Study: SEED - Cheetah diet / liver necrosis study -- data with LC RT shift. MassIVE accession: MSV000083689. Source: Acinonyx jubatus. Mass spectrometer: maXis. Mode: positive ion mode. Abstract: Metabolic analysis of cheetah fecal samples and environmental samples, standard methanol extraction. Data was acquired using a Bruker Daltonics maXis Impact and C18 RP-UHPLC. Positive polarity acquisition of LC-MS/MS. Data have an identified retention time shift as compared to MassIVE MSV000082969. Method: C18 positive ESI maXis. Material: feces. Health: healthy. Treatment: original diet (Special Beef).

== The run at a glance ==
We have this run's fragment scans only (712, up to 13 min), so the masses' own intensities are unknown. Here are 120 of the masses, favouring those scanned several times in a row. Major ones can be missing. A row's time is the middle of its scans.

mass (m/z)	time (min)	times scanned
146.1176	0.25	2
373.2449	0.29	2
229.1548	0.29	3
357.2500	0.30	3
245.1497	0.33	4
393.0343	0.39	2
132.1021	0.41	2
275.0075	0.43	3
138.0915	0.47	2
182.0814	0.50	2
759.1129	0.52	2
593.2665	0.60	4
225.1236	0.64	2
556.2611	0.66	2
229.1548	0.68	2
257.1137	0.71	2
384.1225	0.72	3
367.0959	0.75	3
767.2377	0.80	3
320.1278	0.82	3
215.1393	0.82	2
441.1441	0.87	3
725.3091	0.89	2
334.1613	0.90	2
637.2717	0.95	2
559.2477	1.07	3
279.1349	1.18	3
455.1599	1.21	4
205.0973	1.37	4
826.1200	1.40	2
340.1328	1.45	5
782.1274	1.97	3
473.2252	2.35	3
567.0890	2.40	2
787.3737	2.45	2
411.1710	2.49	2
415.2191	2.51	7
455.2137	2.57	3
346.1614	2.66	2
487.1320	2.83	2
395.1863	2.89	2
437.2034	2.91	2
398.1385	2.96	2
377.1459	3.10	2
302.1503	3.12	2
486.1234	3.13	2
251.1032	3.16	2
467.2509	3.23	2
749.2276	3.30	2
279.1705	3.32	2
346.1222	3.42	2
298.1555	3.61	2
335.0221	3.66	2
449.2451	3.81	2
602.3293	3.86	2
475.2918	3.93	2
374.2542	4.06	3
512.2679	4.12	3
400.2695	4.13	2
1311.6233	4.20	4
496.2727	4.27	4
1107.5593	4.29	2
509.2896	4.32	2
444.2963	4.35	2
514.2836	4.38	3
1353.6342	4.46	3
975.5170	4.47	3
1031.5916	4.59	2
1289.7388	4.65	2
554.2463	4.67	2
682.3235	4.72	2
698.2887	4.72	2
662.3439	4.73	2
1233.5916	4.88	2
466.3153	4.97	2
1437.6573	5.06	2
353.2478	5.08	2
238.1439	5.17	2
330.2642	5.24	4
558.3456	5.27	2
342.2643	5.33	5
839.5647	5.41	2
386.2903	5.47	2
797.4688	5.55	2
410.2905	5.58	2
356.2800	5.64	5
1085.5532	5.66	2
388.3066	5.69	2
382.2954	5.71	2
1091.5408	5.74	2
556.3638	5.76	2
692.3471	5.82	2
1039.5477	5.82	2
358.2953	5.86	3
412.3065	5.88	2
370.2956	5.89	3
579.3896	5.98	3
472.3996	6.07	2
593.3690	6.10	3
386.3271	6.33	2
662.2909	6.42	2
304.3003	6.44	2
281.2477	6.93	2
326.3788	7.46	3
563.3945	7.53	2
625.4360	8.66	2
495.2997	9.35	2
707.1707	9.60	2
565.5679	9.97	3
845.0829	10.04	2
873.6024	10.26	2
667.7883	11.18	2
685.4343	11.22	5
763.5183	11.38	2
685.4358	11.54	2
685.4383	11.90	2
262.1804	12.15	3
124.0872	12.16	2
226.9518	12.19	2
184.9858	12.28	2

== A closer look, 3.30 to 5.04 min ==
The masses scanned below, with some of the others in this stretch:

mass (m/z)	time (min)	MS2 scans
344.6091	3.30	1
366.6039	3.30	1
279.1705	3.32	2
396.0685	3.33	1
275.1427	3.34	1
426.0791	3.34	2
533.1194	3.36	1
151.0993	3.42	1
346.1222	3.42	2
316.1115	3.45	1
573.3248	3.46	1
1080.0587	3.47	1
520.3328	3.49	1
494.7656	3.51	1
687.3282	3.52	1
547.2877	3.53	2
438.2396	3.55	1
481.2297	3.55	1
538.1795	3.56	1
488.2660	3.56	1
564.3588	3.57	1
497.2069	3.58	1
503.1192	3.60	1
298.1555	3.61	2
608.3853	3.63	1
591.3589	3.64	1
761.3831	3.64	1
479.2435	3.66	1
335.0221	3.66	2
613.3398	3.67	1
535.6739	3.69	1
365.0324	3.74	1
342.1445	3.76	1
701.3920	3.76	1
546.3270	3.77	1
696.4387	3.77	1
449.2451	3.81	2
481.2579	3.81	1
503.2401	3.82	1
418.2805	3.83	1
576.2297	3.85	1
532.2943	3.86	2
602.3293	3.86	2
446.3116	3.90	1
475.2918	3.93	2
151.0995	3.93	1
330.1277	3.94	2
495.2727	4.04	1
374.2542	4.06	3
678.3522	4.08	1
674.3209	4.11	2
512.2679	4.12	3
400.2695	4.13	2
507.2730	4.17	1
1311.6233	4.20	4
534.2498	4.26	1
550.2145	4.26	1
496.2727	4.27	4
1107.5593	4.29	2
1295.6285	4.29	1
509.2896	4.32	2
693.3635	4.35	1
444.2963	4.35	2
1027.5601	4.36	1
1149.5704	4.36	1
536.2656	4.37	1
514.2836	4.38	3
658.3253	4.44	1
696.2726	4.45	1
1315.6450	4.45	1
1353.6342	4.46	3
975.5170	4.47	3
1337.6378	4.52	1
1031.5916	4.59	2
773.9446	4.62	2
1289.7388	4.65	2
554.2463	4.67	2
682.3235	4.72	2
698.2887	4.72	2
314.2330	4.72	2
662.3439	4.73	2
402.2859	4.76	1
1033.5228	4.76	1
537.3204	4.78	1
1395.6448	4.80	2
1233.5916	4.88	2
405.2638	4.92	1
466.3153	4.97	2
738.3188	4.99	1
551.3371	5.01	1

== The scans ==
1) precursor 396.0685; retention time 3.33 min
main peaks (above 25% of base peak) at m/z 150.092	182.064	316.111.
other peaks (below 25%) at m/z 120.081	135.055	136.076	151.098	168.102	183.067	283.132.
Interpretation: C16H18N3O5S2+; most likely C16H17N3O5S2 as [M+H]+. No structure assigned.
Ranked candidates for C16H17N3O5S2 [M+H]+:
COc1c(C)cnc(CSc2nc3ccc(OS(=O)(=O)O)cc3[nH]2)c1C (in silico), p=22%
other, p=78%
Assigned peaks:
120.081: C8H10N+
135.055: C7H7N2O+
136.076: C8H10NO+
150.092: C9H12NO+
168.102: C9H14NO2+
182.064: C9H12NOS+
283.132: C16H17N3O2+•
316.111: C16H18N3O2S+ loss of SO3

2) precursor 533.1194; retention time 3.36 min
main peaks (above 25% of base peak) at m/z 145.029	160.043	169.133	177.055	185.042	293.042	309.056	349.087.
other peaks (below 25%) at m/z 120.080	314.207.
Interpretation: Low-mass fragments fit 169.133 C9H17N2O+, 120.080 C8H10N+. Often a marker: 120.080 (phenylalanine immonium); isomers are possible.

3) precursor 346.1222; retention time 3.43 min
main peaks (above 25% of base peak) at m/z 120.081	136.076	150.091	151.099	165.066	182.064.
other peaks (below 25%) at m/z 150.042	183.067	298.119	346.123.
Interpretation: Ion formula C17H20N3O3S+; adduct and structure open. Class: Benzimidazoles.
Assigned peaks:
120.081: C8H10N+
136.076: C8H10NO+
150.091: C9H12NO+
151.099: C9H13NO+•
165.066: C8H9N2O2+
182.064: C9H12NOS+
298.119: C16H16N3O3+ loss of CH4S
346.123: precursor

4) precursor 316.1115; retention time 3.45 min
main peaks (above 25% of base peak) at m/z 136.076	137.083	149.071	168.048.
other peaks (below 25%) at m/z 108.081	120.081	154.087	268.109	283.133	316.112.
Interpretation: [M+H]+, C16H17N3O2S, COc1ccc2[nH]c(SCc3[nH]cc(C)c(=O)c3C)nc2c1, Omeprazole 4-desmethylthioether [level 2].
Assigned peaks:
108.081: C7H10N+
136.076: C8H10NO+
137.083: C8H11NO+•
149.071: C8H9N2O+
168.048: C8H10NOS+
268.109: C15H14N3O2+ loss of CH4S
283.133: C16H17N3O2+•
316.112: precursor

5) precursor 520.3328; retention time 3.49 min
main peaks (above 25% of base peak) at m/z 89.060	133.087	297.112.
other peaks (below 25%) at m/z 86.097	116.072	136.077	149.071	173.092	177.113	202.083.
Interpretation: [M+NH4]+ of C22H46O12, probably undecaethylene glycol, OCCOCCOCCOCCOCCOCCOCCOCCOCCOCCOCCO. Class: Organooxygen compounds.
Ranked candidates for C22H46O12 [M+NH4]+:
undecaethylene glycol, OCCOCCOCCOCCOCCOCCOCCOCCOCCOCCOCCO, p=85%
CCOC(O)COCCOCCOCCOCCOCCOCCOCCOCCOCCO, p=5%
other, p=10%
Assigned peaks:
89.060: C4H9O2+
133.087: C6H13O3+
177.113: C8H17O4+

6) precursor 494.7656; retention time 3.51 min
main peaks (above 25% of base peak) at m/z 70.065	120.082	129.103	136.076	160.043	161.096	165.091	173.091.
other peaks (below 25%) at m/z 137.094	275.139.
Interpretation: Low-mass fragments fit 165.091 C10H13O2+, 136.076 C8H10NO+, 70.065 C4H8N+. Often a marker: 136.076 (tyrosine immonium), 70.065 (proline immonium); isomers are possible.

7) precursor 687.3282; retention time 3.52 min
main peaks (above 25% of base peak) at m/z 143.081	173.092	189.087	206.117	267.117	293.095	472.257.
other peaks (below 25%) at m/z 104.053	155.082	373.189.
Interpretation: Low-mass fragments fit 173.092 C7H13N2O3+, 155.082 C7H11N2O2+, 143.081 C6H11N2O2+.

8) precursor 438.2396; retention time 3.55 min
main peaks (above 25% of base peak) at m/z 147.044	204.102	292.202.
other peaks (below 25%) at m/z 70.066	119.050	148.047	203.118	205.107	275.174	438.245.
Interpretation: Tentatively Dicoumaroyl Spermidine, O=C(C=Cc1ccc(O)cc1)NCCCCNCCCNC(=O)C=Cc1ccc(O)cc1 (C25H31N3O4, [M+H]+).
Ranked candidates for C25H31N3O4 [M+H]+:
Dicoumaroyl Spermidine, O=C(C=Cc1ccc(O)cc1)NCCCCNCCCNC(=O)C=Cc1ccc(O)cc1, p=50%
O=C1CC(c2ccc(O)cc2)NCCCN(C(=O)C=Cc2ccc(O)cc2)CCCCN1, p=9%
O=C1CC(c2ccc(O)cc2)NCCCCN(C(=O)C=Cc2ccc(O)cc2)CCCN1 (in silico), p=3%
other, p=38%
Assigned peaks:
70.066: C4H8N+
119.050: C8H7O+
147.044: C9H7O2+
203.118: C12H15N2O+
204.102: C12H14NO2+
292.202: C16H26N3O2+

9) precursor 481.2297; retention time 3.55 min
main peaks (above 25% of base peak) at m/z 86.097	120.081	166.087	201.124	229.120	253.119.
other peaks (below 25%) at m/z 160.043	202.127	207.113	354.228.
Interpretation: C22H33N4O8+; most likely C22H32N4O8 as [M+H]+. No structure assigned. Class: Polypeptides.
Ranked candidates for C22H32N4O8 [M+H]+:
CC(C)CC(NC(=O)C(N)CC(=O)O)C(=O)NC(CO)C(=O)NC(Cc1ccccc1)C(=O)O (in silico), p=8%
CCC(C)C(NC(=O)C(N)CC(=O)O)C(=O)NC(CO)C(=O)NC(Cc1ccccc1)C(=O)O (in silico), p=6%
other, p=86%
Assigned peaks:
86.097: C5H12N+
120.081: C8H10N+
166.087: C9H12NO2+
201.124: C9H17N2O3+
207.113: C11H15N2O2+
253.119: C12H17N2O4+
354.228: C19H32NO5+

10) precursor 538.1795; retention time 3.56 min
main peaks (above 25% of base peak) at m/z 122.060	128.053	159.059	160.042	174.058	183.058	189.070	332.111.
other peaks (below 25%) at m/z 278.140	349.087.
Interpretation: C23H32N5O6S2+; most likely C23H31N5O6S2 as [M+H]+. No structure assigned.
Ranked candidates for C23H31N5O6S2 [M+H]+:
CC1(C)SC(CNC(=O)C2N3C(=O)C(NC(=O)C(N)c4ccc(O)cc4)C3SC2(C)C)NC1C(=O)O (in silico), p=23%
other, p=77%
Assigned peaks:
122.060: C7H8NO+
128.053: C6H10NS+
159.059: C6H11N2OS+
174.058: C7H12NO2S+
183.058: C8H11N2OS+
349.087: C11H19N5O4S2+•

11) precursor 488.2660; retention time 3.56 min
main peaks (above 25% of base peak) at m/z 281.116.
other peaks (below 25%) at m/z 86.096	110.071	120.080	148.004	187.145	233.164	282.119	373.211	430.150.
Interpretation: Low-mass fragments fit 86.096 C5H12N+. Often a marker: 86.096 (leucine or isoleucine immonium); isomers are possible.

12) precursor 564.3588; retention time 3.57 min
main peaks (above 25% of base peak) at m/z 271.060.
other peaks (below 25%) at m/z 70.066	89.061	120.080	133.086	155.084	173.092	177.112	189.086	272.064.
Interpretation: Best ion formula, uncertain: C24H54NO13+.

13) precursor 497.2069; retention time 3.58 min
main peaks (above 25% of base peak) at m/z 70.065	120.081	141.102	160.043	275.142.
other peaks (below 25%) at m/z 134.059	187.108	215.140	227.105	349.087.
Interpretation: Best ion formula, uncertain: C22H33N4O7S+. This scan alone may not settle the call.
Assigned peaks:
70.065: C4H8N+
120.081: C8H10N+
134.059: C8H8NO+
141.102: C7H13N2O+
160.043: C6H10NO2S+
187.108: C8H15N2O3+
215.140: C10H19N2O3+
227.105: C13H13N3O+•
275.142: C12H23N2O3S+
349.087: C19H15N3O2S+•

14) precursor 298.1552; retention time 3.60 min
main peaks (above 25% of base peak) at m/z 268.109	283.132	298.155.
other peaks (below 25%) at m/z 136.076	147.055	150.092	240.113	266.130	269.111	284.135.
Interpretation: Tentatively COc1ccc2nc(Cc3ncc(C)c(OC)c3C)[nH]c2c1 (C17H19N3O2, [M+H]+).
Ranked candidates for C17H19N3O2 [M+H]+:
COc1ccc2nc(Cc3ncc(C)c(OC)c3C)[nH]c2c1, p=52%
C=C1C(C)=C(OC)C(C)=CN1c1nc2ccc(OC)cc2[nH]1, p=16%
COc1ccc2c(c1)=NC(C)(c1ncc(C)c(OC)c1C)N=2, p=4%
other, p=28%
Assigned peaks:
136.076: C8H10NO+
147.055: C8H7N2O+
150.092: C9H12NO+
240.113: C14H14N3O+ loss of C3H6O
268.109: C15H14N3O2+ loss of C2H6
283.132: C16H17N3O2+•
298.155: precursor

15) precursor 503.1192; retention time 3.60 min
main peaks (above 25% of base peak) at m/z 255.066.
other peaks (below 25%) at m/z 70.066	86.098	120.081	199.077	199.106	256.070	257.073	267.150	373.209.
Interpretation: Low-mass fragments fit 120.081 C8H10N+. Ranked ion formulas (unconfirmed): C22H25ClN2NaO8+, score 0.19. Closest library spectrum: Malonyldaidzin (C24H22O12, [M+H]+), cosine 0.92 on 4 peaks; too weak to name it.

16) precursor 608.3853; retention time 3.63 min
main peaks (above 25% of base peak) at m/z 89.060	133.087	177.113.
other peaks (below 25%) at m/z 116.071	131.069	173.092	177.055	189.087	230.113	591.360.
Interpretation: Tentatively HO-PEG13-OH, OCCOCCOCCOCCOCCOCCOCCOCCOCCOCCOCCOCCOCCO (C26H54O14, [M+NH4]+). This scan alone may not settle the call.
Ranked candidates for C26H54O14 [M+NH4]+:
HO-PEG13-OH, OCCOCCOCCOCCOCCOCCOCCOCCOCCOCCOCCOCCOCCO, p=62%
other, p=38%
Assigned peaks:
89.060: C4H9O2+
133.087: C6H13O3+
177.055: C10H9O3+
177.113: C8H17O4+
591.360: C26H55O14+ loss of NH3

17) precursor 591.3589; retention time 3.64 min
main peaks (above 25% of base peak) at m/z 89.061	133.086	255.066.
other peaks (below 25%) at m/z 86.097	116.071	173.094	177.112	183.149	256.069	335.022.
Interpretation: Comes out with scan 16, and the two masses fit one molecule, C26H54O14, as [M+NH4]+ there and [M+H]+ here. From this scan alone: Low-mass fragments fit 133.086 C6H13O3+, 116.071 C5H10NO2+, 86.097 C5H12N+. Often a marker: 133.086 (polyethylene glycol unit); isomers are possible.

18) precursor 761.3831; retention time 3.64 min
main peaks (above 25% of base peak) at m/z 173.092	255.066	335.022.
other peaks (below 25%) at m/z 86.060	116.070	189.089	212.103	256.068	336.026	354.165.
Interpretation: Best ion formula, uncertain: C35H53N8O11+. This scan alone may not settle the call.
Assigned peaks:
86.060: C4H8NO+
173.092: C7H13N2O3+
189.089: C8H9N6+
212.103: C9H14N3O3+
255.066: C15H11O4+
335.022: C7H7N6O10+

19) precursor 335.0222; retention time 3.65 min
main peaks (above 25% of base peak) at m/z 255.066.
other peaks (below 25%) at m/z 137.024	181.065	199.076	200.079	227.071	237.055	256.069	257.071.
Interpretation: Ion formula C15H11O7S+; adduct and structure open.
Assigned peaks:
137.024: C7H5O3+
199.076: C13H11O2+
227.071: C14H11O3+
255.066: C15H11O4+ loss of SO3

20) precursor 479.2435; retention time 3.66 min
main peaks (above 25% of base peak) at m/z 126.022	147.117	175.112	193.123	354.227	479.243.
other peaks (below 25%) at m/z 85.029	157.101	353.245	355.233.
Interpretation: Low-mass fragments fit 157.101 C12H13+, 147.117 C11H15+, 85.029 C4H5O2+.

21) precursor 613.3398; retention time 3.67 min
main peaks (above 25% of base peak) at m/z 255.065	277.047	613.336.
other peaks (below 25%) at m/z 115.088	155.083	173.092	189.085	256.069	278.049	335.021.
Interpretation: Appears at about the same time as scan 16, and together they fit one molecule, C26H54O14, as [M+NH4]+ there and [M+Na]+ here. Without that clue: Low-mass fragments fit 173.092 C7H13N2O3+.

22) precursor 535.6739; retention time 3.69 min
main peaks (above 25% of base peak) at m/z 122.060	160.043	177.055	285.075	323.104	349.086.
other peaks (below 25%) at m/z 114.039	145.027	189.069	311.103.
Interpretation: Low-mass fragments fit 122.060 C7H8NO+.

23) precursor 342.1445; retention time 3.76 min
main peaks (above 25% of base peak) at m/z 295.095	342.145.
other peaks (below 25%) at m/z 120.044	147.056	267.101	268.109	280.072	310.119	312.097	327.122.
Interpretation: Best ion formula, uncertain: C18H20N3O4+.
Assigned peaks:
120.044: C7H6NO+
147.056: C8H7N2O+
267.101: C17H15O3+ loss of CH5N3O
268.109: C15H14N3O2+ loss of C3H6O2
280.072: C15H10N3O3+
295.095: C16H13N3O3+•
310.119: C17H16N3O3+ loss of CH4O
327.122: C17H17N3O4+•
342.145: precursor

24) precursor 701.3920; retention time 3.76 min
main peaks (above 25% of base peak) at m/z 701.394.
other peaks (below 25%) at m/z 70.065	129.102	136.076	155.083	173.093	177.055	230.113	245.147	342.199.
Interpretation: Low-mass fragments fit 173.093 C7H13N2O3+, 136.076 C8H10NO+, 129.102 C6H13N2O+. Often a marker: 136.076 (tyrosine immonium); isomers are possible.

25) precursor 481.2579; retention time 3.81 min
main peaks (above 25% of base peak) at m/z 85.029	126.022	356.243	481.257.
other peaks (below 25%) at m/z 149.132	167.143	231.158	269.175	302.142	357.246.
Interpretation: C21H41N2O8S+; most likely C21H40N2O8S as [M+H]+. No structure assigned.
Ranked candidates for C21H40N2O8S [M+H]+:
C[N+](C)(C)CC(CC(=O)[O-])OC(=O)CCCCCCCCCCC(=O)NCCS(=O)(=O)O (in silico), p=22%
other, p=78%
Assigned peaks:
85.029: C4H5O2+
126.022: C2H8NO3S+
149.132: C11H17+
167.143: C11H19O+
269.175: C15H25O4+
302.142: C14H24NO4S+
356.243: C19H34NO5+
481.257: precursor

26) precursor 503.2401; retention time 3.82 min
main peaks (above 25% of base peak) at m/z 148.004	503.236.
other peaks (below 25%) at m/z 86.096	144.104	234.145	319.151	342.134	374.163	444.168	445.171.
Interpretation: Elutes with scan 25, and the two masses fit one molecule, C21H40N2O8S, as [M+H]+ there and [M+Na]+ here. So this ion is probably C21H40N2NaO8S+.
Ranked candidates for C21H40N2O8S [M+Na]+:
C[N+](C)(C)CC(CC(=O)[O-])OC(=O)CCCCCCCCCCC(=O)NCCS(=O)(=O)O (in silico), p=22%
other, p=78%
Assigned peaks:
86.096: C5H12N+
148.004: C2H7NNaO3S+
444.168: C18H31NNaO8S+ loss of C3H9N
503.236: precursor

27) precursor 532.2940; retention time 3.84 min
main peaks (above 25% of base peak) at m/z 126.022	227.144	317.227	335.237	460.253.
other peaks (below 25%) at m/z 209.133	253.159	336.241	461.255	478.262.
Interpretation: C26H46NO8S+; most likely C26H45NO8S as [M+H]+. No structure assigned.
Ranked candidates for C26H45NO8S [M+H]+:
CC(CCC(=O)NCCS(=O)(=O)O)C1CCC2(O)C3C(O)CC4CC(O)CC(O)C4(C)C3CCC12C, p=4%
CC(CCC(=O)NCCS(=O)(=O)O)C1CCC2C3C(O)C(O)C4CC(O)CCC4(C)C3CC(O)C12C (in silico), p=3%
CC(CCC(=O)NCCS(=O)(=O)O)C1CCC2C3C(O)CC4CC(O)CC(O)C4(C)C3CC(O)C12C (in silico), p=3%
other, p=90%
Assigned peaks:
126.022: C2H8NO3S+
209.133: C16H17+
227.144: C16H19O+
253.159: C18H21O+
317.227: C24H29+
335.237: C24H31O+
460.253: C26H38NO4S+
478.262: C26H40NO5S+ loss of 3 H2O

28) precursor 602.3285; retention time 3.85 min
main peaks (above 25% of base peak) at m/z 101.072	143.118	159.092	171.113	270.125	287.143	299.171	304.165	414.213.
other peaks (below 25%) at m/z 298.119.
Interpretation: C29H44N7O7+; most likely C29H43N7O7 as [M+H]+. No structure assigned.
Ranked candidates for C29H43N7O7 [M+H]+:
CC(C)CC(NC(=O)CN)C(=O)NC(CCC(N)=O)C(=O)NC(Cc1c[nH]c2ccccc12)C(=O)NC(C(=O)O)C(C)C (in silico), p=7%
CCC(C)C(NC(=O)CN)C(=O)NC(CCC(N)=O)C(=O)NC(Cc1c[nH]c2ccccc12)C(=O)NC(C(=O)O)C(C)C (in silico), p=5%
other, p=88%
Assigned peaks:
101.072: C4H9N2O+
143.118: C7H15N2O+
159.092: C10H11N2+
171.113: C8H15N2O2+
270.125: C15H16N3O2+
287.143: C21H19O+
298.119: C16H16N3O3+
299.171: C13H23N4O4+
304.165: C16H22N3O3+
414.213: C21H28N5O4+

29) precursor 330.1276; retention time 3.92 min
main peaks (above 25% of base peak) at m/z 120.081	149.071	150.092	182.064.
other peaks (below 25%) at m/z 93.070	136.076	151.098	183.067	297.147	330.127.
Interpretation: Level 2: Ufiprazole | C17H19N3O2S | [M+H]+ | COc1ccc2[nH]c(SCc3ncc(C)c(OC)c3C)nc2c1.
Assigned peaks:
93.070: C7H9+
120.081: C8H10N+
136.076: C8H10NO+
149.071: C8H9N2O+
150.092: C9H12NO+
182.064: C9H12NOS+
297.147: C17H19N3O2+•
330.127: precursor

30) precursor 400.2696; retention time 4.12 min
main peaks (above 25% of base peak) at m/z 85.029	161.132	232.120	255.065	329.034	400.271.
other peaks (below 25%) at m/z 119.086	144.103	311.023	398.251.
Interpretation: CAR 14:2;O2, C21H37NO6, [M+H]+; acylcarnitine by its class-specific fragments.
Assigned peaks:
85.029: C4H5O2+
119.086: C9H11+
144.103: C7H14NO2+
161.132: C12H17+
400.271: precursor

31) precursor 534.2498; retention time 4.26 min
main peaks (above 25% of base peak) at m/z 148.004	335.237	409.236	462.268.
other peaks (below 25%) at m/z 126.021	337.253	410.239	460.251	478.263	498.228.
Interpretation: Ion formula C26H41NNaO7S+; adduct and structure open.
Assigned peaks:
126.021: C2H8NO3S+
335.237: C24H31O+
409.236: C24H34NaO4+
460.251: C24H39NNaO4S+ loss of C2H2O3

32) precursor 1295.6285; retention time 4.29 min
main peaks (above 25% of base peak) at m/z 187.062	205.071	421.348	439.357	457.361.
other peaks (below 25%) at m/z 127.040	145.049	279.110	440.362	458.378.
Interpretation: Ion formula C61H99O29+; adduct and structure open.
Assigned peaks:
127.040: C6H7O3+
205.071: C8H13O6+
421.348: C30H45O+
439.357: C30H47O2+
458.378: C30H50O3+•

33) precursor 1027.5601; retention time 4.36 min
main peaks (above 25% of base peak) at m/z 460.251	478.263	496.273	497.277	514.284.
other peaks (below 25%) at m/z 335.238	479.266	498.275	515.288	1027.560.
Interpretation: Ion formula C52H87N2O14S2+; adduct and structure open.
Assigned peaks:
335.238: C24H31O+
460.251: C26H38NO4S+
478.263: C26H40NO5S+
496.273: C26H42NO6S+
514.284: C26H44NO7S+
1027.560: precursor

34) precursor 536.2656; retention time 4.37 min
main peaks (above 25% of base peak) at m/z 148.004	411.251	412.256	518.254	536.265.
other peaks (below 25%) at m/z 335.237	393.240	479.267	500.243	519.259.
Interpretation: Ion formula C26H43NNaO7S+; adduct and structure open.
Assigned peaks:
335.237: C24H31O+
411.251: C24H36NaO4+
518.254: C26H41NNaO6S+ loss of H2O
536.265: precursor

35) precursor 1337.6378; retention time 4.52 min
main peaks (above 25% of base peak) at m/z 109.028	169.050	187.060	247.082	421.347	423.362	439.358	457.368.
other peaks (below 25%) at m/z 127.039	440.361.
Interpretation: Ion formula C63H101O30+; adduct and structure open.
Assigned peaks:
109.028: C6H5O2+
127.039: C6H7O3+
169.050: C8H9O4+
187.060: C8H11O5+
247.082: C10H15O7+
421.347: C30H45O+
423.362: C30H47O+
439.358: C30H47O2+
457.368: C30H49O3+

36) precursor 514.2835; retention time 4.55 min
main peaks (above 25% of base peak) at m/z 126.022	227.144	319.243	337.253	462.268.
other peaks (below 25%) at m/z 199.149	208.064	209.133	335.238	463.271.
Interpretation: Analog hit: Taurocholic acid | CC(CCC(=O)NCCS(=O)(=O)O)C1CCC2C3C(O)CC4CC(O)CCC4(C)C3CC(O)C12C | [M+H-H2O]+ | delta +15.9949 | +O. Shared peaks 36, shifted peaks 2. That gives C26H44NO7S+. Probably an extra oxygen (hydroxylated or oxidized form); the site is not known. The scaffold is a hypothesis.
Assigned peaks:
126.022: C2H8NO3S+
199.149: C15H19+
208.064: C7H14NO4S+
209.133: C16H17+
227.144: C16H19O+
319.243: C24H31+
335.238: C24H31O+
337.253: C24H33O+

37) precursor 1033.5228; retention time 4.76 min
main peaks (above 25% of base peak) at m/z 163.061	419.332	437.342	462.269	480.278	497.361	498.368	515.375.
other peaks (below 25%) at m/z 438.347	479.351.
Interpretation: C50H81O22+; most likely C50H80O22 as [M+H]+. No structure assigned.

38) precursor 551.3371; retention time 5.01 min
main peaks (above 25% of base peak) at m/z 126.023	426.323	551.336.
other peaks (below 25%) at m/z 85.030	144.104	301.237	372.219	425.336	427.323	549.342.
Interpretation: C26H51N2O8S+; most likely C26H50N2O8S as [M+H]+. No structure assigned.
Ranked candidates for C26H50N2O8S [M+H]+:
C[N+](C)(C)CC(CC(=O)[O-])OC(=O)CCCCCCCCCCCCCCCC(=O)NCCS(=O)(=O)O (in silico), p=20%
other, p=80%
Assigned peaks:
126.023: C2H8NO3S+
426.323: C24H44NO5+
551.336: precursor

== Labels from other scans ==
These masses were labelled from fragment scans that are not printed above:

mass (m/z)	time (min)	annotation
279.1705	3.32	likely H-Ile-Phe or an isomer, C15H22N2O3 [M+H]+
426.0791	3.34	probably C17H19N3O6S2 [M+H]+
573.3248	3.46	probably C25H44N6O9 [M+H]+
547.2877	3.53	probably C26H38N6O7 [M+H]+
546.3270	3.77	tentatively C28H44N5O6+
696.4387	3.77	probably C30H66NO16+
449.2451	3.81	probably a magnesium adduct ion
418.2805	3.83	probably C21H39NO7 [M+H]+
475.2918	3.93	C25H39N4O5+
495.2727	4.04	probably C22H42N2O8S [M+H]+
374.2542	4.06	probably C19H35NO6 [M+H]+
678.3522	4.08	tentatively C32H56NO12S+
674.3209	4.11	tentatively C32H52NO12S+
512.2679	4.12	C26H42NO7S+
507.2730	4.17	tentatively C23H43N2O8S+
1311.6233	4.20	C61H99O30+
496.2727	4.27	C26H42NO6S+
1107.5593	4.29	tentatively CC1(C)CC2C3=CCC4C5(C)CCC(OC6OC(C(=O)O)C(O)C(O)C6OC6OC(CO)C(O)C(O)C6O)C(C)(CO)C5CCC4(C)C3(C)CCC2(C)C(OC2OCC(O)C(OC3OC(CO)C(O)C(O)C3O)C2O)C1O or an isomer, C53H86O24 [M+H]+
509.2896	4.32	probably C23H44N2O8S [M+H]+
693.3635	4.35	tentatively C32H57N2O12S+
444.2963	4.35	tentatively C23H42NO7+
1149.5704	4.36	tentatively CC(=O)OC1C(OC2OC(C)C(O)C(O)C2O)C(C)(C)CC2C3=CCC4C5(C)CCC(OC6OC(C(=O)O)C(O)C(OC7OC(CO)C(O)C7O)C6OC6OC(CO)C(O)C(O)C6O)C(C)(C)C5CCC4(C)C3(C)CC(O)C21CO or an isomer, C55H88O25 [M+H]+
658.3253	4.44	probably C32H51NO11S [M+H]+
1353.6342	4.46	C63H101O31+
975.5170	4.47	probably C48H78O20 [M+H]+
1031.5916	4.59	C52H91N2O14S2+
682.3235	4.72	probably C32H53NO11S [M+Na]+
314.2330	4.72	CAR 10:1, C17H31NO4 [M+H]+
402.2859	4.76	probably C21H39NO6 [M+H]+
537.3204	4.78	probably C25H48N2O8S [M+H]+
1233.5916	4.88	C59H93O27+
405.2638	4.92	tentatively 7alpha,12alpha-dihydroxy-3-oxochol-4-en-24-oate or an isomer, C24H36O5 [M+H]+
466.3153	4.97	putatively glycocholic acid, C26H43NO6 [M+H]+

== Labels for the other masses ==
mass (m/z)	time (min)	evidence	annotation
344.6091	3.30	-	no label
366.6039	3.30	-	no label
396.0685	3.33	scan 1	probably C16H17N3O5S2 [M+H]+
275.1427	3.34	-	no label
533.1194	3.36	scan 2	no label
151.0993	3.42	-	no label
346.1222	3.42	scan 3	C17H20N3O3S+
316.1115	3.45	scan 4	putatively Omeprazole 4-desmethylthioether, C16H17N3O2S [M+H]+
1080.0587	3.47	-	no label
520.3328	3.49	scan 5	likely undecaethylene glycol, C22H46O12 [M+NH4]+, usually a lab contaminant
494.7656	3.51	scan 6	no label
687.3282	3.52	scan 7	no label
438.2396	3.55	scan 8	tentatively Dicoumaroyl Spermidine, C25H31N3O4 [M+H]+
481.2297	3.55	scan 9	probably C22H32N4O8 [M+H]+
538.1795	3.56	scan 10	probably C23H31N5O6S2 [M+H]+
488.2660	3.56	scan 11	no label
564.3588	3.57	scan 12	tentatively C24H54NO13+
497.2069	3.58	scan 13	tentatively C22H33N4O7S+
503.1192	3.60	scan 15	no label
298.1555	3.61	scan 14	tentatively COc1ccc2nc(Cc3ncc(C)c(OC)c3C)[nH]c2c1, C17H19N3O2 [M+H]+
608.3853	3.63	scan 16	tentatively HO-PEG13-OH, C26H54O14 [M+NH4]+, usually a lab contaminant
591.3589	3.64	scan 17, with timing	probably [M+H]+ of the molecule that gives 608.3853 (tentatively HO-PEG13-OH), usually a lab contaminant
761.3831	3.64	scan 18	tentatively C35H53N8O11+
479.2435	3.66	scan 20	no label
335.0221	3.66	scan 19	C15H11O7S+
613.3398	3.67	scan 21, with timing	probably [M+Na]+ of the molecule that gives 608.3853 (tentatively HO-PEG13-OH), usually a lab contaminant
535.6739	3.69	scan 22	no label
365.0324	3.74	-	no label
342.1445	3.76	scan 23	tentatively C18H20N3O4+
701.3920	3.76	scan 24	no label
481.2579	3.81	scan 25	probably C21H40N2O8S [M+H]+
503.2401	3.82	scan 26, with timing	probably [M+Na]+ of the molecule that gives 481.2579 (C21H40N2O8S)
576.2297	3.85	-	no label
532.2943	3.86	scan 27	probably C26H45NO8S [M+H]+
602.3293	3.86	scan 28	probably C29H43N7O7 [M+H]+
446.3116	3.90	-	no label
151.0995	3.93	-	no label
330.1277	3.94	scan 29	putatively Ufiprazole, C17H19N3O2S [M+H]+
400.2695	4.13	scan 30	CAR 14:2;O2, C21H37NO6 [M+H]+
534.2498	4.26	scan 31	C26H41NNaO7S+
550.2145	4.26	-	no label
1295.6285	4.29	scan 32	C61H99O29+
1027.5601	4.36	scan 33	C52H87N2O14S2+
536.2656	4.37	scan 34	C26H43NNaO7S+
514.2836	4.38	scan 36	C26H44NO7S+
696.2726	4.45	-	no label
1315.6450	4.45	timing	probably [2M+H]+ of the molecule that gives 658.3253 (C32H51NO11S)
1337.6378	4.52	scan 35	C63H101O30+
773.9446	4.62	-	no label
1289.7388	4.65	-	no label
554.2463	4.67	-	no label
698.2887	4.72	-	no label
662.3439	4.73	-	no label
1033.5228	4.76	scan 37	probably C50H80O22 [M+H]+
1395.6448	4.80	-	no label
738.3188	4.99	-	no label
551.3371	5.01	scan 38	probably C26H50N2O8S [M+H]+

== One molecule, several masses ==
- At 3.63 min, 3 masses probably come from one molecule, tentatively HO-PEG13-OH (C26H54O14), usually a lab contaminant: 608.3853 [M+NH4]+, 591.3589 [M+H]+ and 613.3398 [M+Na]+.
- At 3.81 min, 2 masses probably come from one molecule, C21H40N2O8S: 481.2579 [M+H]+ and 503.2401 [M+Na]+.
- At 4.44 min, 2 masses probably come from one molecule, C32H51NO11S: 658.3253 [M+H]+ and 1315.6450 [2M+H]+.